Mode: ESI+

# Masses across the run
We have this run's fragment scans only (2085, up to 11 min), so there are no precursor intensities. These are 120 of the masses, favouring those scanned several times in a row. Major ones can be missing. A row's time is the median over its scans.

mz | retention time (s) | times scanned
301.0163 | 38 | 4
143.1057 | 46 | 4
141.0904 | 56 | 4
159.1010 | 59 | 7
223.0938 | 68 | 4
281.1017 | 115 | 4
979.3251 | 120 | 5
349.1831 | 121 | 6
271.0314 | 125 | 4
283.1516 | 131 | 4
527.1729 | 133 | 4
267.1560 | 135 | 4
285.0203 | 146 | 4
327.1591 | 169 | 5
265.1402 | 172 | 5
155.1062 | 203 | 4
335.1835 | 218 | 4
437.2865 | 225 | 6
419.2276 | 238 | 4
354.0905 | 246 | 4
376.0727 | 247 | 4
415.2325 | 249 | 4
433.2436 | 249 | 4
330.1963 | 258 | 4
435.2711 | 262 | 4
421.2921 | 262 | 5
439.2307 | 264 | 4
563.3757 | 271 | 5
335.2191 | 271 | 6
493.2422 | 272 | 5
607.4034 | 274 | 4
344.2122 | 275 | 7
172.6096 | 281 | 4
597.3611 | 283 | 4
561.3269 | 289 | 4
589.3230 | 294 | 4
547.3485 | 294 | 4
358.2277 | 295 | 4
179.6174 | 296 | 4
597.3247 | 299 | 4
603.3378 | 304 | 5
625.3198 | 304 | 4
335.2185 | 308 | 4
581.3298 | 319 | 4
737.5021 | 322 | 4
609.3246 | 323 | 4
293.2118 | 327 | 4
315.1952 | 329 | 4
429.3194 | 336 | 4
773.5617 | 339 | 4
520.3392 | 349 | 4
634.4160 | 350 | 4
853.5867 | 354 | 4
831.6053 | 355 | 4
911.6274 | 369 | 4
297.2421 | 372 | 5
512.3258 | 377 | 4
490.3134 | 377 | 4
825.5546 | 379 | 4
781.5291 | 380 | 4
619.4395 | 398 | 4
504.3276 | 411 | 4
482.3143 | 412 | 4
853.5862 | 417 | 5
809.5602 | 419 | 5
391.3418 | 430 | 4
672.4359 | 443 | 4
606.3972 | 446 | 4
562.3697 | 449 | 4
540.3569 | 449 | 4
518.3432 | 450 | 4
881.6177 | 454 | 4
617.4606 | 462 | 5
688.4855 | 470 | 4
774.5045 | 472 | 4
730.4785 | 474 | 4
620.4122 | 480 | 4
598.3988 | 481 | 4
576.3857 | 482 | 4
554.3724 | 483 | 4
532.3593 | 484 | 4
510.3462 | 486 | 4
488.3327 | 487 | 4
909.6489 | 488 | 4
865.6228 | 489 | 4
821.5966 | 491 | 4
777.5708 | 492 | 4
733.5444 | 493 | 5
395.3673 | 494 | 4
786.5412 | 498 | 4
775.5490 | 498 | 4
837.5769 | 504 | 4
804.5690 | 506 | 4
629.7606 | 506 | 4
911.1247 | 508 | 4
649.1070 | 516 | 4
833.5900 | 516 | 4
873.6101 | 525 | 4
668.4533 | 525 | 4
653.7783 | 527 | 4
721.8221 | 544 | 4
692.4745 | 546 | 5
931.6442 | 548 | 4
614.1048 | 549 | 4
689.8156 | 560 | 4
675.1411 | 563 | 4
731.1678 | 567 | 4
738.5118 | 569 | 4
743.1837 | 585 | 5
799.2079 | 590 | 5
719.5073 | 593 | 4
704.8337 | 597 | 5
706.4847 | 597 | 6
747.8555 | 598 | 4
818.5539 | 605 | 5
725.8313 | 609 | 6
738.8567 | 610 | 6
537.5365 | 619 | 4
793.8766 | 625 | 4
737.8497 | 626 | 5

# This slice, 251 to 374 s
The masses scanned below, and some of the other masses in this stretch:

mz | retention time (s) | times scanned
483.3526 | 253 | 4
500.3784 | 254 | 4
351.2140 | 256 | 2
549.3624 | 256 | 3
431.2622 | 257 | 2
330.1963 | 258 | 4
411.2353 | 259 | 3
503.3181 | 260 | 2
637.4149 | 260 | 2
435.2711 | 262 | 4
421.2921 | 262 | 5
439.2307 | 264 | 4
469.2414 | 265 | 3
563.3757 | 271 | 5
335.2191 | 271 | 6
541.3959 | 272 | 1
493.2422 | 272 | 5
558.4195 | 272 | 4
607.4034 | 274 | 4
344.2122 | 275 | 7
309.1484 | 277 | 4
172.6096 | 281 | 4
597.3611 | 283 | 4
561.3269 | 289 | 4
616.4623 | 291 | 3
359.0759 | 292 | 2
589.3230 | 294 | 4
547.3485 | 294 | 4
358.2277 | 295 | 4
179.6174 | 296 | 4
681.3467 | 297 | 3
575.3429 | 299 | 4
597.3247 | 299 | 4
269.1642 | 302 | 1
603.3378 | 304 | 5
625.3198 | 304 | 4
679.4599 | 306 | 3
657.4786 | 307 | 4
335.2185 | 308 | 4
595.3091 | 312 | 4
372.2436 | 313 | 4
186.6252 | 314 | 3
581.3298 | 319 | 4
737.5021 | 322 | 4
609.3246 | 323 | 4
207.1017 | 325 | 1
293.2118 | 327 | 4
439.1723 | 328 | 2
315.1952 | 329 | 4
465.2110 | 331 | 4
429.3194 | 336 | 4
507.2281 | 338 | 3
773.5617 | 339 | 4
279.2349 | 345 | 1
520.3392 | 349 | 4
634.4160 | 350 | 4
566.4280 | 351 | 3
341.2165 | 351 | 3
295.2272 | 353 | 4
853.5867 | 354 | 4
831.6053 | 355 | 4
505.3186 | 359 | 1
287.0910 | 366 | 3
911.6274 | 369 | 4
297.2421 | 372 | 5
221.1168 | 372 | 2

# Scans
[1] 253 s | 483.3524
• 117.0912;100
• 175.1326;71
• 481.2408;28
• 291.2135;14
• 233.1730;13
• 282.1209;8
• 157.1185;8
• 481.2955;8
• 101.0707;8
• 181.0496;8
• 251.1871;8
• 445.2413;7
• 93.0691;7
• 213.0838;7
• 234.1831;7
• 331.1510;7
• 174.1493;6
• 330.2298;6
Likely PPG (8), CC(O)COC(C)COC(C)COC(C)COC(C)COC(C)COC(C)COC(C)CO (C24H50O9, [M+H]+). Confidence 0.79. Likely class: Organooxygen compounds.
Peak formulas, by exact mass: m/z 93.0691 C7H9+ | m/z 117.0912 C6H13O2+ | m/z 175.1326 C9H19O3+ | m/z 181.0496 C9H9O4+
Possible structures for C24H50O9 [M+H]+ (probability): PPG (8), CC(O)COC(C)COC(C)COC(C)COC(C)COC(C)COC(C)COC(C)CO 0.79 | CC(O)COC(C)COC(C)COC(C)COCC(C)OCC(C)OCC(C)OCC(C)O 0.04 | something else 0.17

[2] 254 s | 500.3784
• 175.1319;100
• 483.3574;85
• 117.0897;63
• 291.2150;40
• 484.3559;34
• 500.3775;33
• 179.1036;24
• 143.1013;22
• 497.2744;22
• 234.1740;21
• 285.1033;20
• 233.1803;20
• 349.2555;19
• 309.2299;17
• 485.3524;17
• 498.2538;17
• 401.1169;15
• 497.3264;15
Appears at about the same time as scan 1, and together they fit one molecule, C24H50O9, as [M+H]+ there and [M+NH4]+ here. Tentatively PPG (8), CC(O)COC(C)COC(C)COC(C)COC(C)COC(C)COC(C)COC(C)CO (C24H50O9, [M+NH4]+). Much of the strong signal is not assigned to this ion.

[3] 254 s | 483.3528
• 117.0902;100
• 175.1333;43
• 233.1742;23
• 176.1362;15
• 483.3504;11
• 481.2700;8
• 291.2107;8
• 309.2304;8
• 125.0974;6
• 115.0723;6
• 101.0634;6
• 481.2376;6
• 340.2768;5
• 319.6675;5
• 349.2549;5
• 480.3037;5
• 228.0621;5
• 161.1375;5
Likely PPG (8), CC(O)COC(C)COC(C)COC(C)COC(C)COC(C)COC(C)COC(C)CO (C24H50O9, [M+H]+). Confidence 0.83.
Peak formulas, by exact mass: m/z 117.0902 C6H13O2+ | m/z 175.1333 C9H19O3+ | m/z 233.1742 C12H25O4+ | m/z 483.3504 C24H51O9+ precursor
Possible structures for C24H50O9 [M+H]+ (probability): PPG (8), CC(O)COC(C)COC(C)COC(C)COC(C)COC(C)COC(C)COC(C)CO 0.83 | CC(O)COC(C)COC(C)COC(C)COCC(C)OCC(C)OCC(C)OCC(C)O 0.04 | something else 0.13

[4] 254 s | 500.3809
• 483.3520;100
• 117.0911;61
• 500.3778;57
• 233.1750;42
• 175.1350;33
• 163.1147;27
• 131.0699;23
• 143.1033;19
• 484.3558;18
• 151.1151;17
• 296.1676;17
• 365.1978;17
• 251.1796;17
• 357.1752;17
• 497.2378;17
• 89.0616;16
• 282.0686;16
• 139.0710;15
Appears at about the same time as scan 1, and the two masses fit one molecule, C24H50O9, as [M+H]+ there and [M+NH4]+ here. That would make the ion C24H54NO9+.

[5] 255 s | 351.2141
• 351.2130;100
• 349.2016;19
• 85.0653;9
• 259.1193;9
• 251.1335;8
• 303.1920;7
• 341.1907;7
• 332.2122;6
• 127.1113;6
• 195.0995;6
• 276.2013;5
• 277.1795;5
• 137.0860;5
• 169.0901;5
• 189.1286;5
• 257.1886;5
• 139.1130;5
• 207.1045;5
Best ion formula, uncertain: C18H32NaO5+. A better scan would help confirm this.

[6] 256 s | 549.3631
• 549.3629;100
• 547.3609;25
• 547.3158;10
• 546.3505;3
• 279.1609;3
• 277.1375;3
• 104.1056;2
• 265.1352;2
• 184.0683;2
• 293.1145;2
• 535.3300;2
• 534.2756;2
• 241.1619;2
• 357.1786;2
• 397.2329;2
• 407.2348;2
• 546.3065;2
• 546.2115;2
Unassigned.

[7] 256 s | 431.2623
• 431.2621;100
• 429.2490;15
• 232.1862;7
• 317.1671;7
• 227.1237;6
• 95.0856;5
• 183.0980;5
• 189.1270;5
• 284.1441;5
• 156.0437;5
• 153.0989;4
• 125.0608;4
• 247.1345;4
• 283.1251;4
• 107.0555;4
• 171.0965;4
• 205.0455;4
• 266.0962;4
Fragments with one fitting formula: 95.0856 C7H11+.

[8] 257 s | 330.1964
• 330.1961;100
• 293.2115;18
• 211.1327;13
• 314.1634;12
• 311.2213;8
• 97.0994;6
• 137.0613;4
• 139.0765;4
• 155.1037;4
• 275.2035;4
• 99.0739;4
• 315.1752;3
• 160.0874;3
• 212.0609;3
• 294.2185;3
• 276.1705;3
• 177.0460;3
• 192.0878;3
Best ion formula, uncertain: C22H24N3+. A better scan would help confirm this.

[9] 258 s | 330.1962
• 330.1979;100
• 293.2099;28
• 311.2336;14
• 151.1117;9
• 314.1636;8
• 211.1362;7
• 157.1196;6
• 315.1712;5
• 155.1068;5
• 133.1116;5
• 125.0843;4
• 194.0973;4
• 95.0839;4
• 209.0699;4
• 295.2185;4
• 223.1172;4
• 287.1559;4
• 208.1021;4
Fragments with one fitting formula: 155.1068 C9H15O2+, 151.1117 C10H15O+.

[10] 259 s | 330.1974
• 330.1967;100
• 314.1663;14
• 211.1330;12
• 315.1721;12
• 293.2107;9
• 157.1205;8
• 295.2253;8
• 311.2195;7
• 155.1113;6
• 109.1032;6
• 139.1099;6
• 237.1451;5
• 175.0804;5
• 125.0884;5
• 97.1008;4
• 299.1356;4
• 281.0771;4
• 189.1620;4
Best ion formula, uncertain: C22H24N3+. A better scan would help confirm this.

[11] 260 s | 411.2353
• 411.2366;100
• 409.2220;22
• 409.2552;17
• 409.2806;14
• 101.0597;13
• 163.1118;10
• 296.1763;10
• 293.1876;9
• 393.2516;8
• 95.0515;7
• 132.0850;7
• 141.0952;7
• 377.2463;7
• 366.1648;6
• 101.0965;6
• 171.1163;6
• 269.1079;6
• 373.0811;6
Best ion formula, uncertain: C22H35O7+. A better scan would help confirm this.

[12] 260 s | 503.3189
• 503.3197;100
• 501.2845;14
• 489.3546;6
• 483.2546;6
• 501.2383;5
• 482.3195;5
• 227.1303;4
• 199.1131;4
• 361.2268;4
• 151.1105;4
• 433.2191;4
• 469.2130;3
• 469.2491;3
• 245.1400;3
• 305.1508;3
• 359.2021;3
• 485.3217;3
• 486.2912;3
Precursor loses NH3 to 486.2912.

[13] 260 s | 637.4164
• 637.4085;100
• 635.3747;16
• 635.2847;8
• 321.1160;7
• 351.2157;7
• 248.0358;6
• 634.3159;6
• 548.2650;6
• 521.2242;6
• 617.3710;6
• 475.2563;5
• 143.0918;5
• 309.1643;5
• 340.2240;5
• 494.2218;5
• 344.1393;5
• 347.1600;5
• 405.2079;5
Fragments with one fitting formula: 143.0918 C5H11N4O+.

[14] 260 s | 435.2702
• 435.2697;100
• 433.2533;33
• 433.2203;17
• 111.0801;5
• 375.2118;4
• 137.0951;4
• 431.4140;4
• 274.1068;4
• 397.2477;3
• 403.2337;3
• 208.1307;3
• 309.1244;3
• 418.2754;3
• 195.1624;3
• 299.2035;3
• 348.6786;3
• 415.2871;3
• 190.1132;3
Best ion formula, uncertain: C23H40NaO6+. A better scan would help confirm this.

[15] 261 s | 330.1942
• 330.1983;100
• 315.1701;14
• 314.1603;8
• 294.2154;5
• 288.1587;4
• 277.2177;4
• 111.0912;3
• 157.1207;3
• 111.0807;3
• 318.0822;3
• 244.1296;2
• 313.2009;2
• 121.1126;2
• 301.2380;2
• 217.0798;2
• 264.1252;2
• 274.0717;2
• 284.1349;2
Fragments with one fitting formula: 111.0912 C6H11N2+, 111.0807 C7H11O+.

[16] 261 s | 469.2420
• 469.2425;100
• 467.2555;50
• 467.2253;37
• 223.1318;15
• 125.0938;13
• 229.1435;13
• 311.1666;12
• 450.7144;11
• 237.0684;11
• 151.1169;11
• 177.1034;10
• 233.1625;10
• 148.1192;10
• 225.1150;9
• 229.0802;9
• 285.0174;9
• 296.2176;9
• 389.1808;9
Best ion formula, uncertain: C23H34N4NaO5+. Another ion of the same compound would help confirm this.

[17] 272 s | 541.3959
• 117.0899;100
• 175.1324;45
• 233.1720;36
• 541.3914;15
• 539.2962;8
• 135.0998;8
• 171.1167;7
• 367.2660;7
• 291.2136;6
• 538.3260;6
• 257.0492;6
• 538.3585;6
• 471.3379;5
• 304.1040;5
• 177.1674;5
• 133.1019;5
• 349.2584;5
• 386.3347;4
Likely PPG (9), CC(O)COC(C)COC(C)COC(C)COC(C)COC(C)COC(C)COC(C)COC(C)CO (C27H56O10, [M+H]+). Confidence 0.83. Likely class: Organooxygen compounds.
Peak formulas, by exact mass: m/z 117.0899 C6H13O2+ | m/z 133.1019 C10H13+ | m/z 171.1167 C13H15+ | m/z 175.1324 C9H19O3+ | m/z 349.2584 C18H37O6+ (C9H20O4 lost) | m/z 541.3914 C27H57O10+ precursor
Possible structures for C27H56O10 [M+H]+ (probability): PPG (9), CC(O)COC(C)COC(C)COC(C)COC(C)COC(C)COC(C)COC(C)COC(C)CO 0.83 | something else 0.17

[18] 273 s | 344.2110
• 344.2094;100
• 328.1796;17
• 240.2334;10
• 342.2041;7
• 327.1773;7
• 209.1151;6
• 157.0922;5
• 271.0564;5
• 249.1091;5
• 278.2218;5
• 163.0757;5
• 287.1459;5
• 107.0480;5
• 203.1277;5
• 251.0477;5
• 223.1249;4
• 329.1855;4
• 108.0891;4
Unassigned.

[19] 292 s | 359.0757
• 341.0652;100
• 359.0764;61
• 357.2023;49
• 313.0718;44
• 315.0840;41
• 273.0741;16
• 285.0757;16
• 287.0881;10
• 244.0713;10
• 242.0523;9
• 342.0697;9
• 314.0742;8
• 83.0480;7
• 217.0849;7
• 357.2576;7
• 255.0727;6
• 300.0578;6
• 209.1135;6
C18H15O8+; most likely C18H14O8 as [M+H]+. No structure assigned.

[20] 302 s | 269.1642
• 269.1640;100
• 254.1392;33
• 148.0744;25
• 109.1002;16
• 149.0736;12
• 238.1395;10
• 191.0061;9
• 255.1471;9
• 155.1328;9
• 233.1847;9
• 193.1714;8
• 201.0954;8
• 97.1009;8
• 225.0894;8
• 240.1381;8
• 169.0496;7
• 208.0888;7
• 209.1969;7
Best ion formula, uncertain: C17H21N2O+.

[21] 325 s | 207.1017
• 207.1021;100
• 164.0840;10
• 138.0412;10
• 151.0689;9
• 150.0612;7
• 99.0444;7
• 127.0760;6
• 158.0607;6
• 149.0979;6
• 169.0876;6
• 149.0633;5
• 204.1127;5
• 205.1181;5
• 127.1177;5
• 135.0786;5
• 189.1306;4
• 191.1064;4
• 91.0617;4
Best ion formula, uncertain: C12H15O3+. This spectrum alone may not be enough to confirm it.

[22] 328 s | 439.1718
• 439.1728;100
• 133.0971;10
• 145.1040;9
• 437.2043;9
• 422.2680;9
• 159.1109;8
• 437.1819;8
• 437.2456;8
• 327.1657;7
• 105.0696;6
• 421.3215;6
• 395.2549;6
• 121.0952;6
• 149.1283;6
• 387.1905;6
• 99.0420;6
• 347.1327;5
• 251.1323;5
Best ion formula, uncertain: C23H28NaO7+. Another ion of the same compound would help confirm this.

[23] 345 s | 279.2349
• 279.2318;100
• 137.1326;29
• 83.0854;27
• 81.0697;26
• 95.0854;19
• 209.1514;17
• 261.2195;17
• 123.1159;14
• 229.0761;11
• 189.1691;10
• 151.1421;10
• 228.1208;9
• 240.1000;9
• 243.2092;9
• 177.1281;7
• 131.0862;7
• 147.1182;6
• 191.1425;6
No annotation.

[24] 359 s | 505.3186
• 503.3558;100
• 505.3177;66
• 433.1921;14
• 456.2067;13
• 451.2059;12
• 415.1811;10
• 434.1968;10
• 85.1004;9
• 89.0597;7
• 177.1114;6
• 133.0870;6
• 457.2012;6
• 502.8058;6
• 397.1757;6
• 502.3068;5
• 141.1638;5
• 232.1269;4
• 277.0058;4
Fragments with one fitting formula: 141.1638 C10H21+, 89.0597 C4H9O2+, 85.1004 C6H13+.

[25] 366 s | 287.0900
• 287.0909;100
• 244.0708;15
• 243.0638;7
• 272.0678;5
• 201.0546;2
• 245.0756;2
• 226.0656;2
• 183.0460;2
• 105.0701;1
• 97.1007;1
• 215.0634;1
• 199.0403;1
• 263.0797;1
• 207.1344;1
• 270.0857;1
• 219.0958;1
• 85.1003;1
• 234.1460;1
Ion formula C16H15O5+; adduct and structure open. A better scan would help confirm this.

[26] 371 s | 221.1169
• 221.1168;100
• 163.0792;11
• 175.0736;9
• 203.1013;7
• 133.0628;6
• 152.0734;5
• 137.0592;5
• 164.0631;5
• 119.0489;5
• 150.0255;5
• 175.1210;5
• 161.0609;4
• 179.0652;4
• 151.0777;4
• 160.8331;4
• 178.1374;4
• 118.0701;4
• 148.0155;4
Best ion formula, uncertain: C13H17O3+.

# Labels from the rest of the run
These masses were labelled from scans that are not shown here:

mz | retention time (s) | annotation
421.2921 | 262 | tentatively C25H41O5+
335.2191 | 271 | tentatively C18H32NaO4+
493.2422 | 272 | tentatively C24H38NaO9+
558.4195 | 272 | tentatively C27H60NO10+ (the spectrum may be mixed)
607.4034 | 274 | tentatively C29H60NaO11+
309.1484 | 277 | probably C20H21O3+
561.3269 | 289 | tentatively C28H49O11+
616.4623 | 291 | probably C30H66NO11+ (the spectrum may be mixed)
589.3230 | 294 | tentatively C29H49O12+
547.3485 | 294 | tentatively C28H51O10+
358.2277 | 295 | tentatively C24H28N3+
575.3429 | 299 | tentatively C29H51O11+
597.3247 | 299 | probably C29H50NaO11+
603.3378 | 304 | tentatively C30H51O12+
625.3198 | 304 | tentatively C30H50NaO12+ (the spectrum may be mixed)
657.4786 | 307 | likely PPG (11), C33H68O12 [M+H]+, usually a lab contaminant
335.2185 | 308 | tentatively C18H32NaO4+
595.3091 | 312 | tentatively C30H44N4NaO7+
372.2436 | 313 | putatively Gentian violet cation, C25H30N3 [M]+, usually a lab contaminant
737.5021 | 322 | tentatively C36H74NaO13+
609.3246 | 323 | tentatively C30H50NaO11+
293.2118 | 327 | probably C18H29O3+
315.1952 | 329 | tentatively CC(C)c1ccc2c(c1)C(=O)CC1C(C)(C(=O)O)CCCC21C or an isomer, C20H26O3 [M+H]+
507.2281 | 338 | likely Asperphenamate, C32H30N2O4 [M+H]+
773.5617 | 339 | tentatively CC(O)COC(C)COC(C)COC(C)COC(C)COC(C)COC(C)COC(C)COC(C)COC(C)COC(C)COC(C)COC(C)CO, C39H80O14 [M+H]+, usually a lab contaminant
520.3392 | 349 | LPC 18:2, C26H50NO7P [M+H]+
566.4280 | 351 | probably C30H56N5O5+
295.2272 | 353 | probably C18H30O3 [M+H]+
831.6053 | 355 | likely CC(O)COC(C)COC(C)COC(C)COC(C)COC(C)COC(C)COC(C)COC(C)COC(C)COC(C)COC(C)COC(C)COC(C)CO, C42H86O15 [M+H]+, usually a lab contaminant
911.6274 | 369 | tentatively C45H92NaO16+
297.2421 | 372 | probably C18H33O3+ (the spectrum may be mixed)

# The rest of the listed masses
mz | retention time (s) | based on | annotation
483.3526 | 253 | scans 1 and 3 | likely PPG (8), C24H50O9 [M+H]+, usually a lab contaminant
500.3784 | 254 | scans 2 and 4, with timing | probably [M+NH4]+ of the molecule that gives 483.3526 (likely PPG (8)), usually a lab contaminant
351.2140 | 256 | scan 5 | tentatively C18H32NaO5+
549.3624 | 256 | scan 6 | unassigned
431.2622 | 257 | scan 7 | unassigned
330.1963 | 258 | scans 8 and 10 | tentatively C22H24N3+
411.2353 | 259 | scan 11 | tentatively C22H35O7+
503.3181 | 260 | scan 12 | unassigned
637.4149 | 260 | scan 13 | unassigned
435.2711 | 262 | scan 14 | tentatively C23H40NaO6+
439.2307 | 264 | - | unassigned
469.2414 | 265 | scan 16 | tentatively C23H34N4NaO5+
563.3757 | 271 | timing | probably [M+Na]+ of the molecule that gives 541.3959 (likely PPG (9)), usually a lab contaminant
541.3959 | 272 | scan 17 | likely PPG (9), C27H56O10 [M+H]+, usually a lab contaminant
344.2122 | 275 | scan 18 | unassigned
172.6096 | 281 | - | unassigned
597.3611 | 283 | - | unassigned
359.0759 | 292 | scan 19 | probably C18H14O8 [M+H]+
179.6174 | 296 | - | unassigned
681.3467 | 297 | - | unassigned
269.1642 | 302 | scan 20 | tentatively C17H21N2O+
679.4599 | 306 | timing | probably [M+Na]+ of the molecule that gives 657.4786 (likely PPG (11)), usually a lab contaminant
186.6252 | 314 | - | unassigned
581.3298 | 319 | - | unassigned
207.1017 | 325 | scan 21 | tentatively C12H15O3+
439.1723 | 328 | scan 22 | tentatively C23H28NaO7+
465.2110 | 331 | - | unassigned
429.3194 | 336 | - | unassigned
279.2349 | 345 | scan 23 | unassigned
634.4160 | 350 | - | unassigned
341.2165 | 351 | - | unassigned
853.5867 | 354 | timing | probably [M+Na]+ of the molecule that gives 831.6053 (C42H86O15), usually a lab contaminant
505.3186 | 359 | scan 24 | unassigned
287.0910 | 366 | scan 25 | probably C16H15O5+
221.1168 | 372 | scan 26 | tentatively C13H17O3+

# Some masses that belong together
- At 253 s, 2 masses probably come from one molecule, likely PPG (8) (C24H50O9), usually a lab contaminant: 483.3526 [M+H]+ and 500.3784 [M+NH4]+.
- At 272 s, 2 masses probably come from one molecule, likely PPG (9) (C27H56O10), usually a lab contaminant: 541.3959 [M+H]+ and 563.3757 [M+Na]+.
- At 307 s, 2 masses probably come from one molecule, likely PPG (11) (C33H68O12), usually a lab contaminant: 657.4786 [M+H]+ and 679.4599 [M+Na]+.
- At 355 s, 2 masses probably come from one molecule, likely CC(O)COC(C)COC(C)COC(C)COC(C)COC(C)COC(C)COC(C)COC(C)COC(C)COC(C)COC(C)COC(C)COC(C)CO (C42H86O15), usually a lab contaminant: 831.6053 [M+H]+ and 853.5867 [M+Na]+.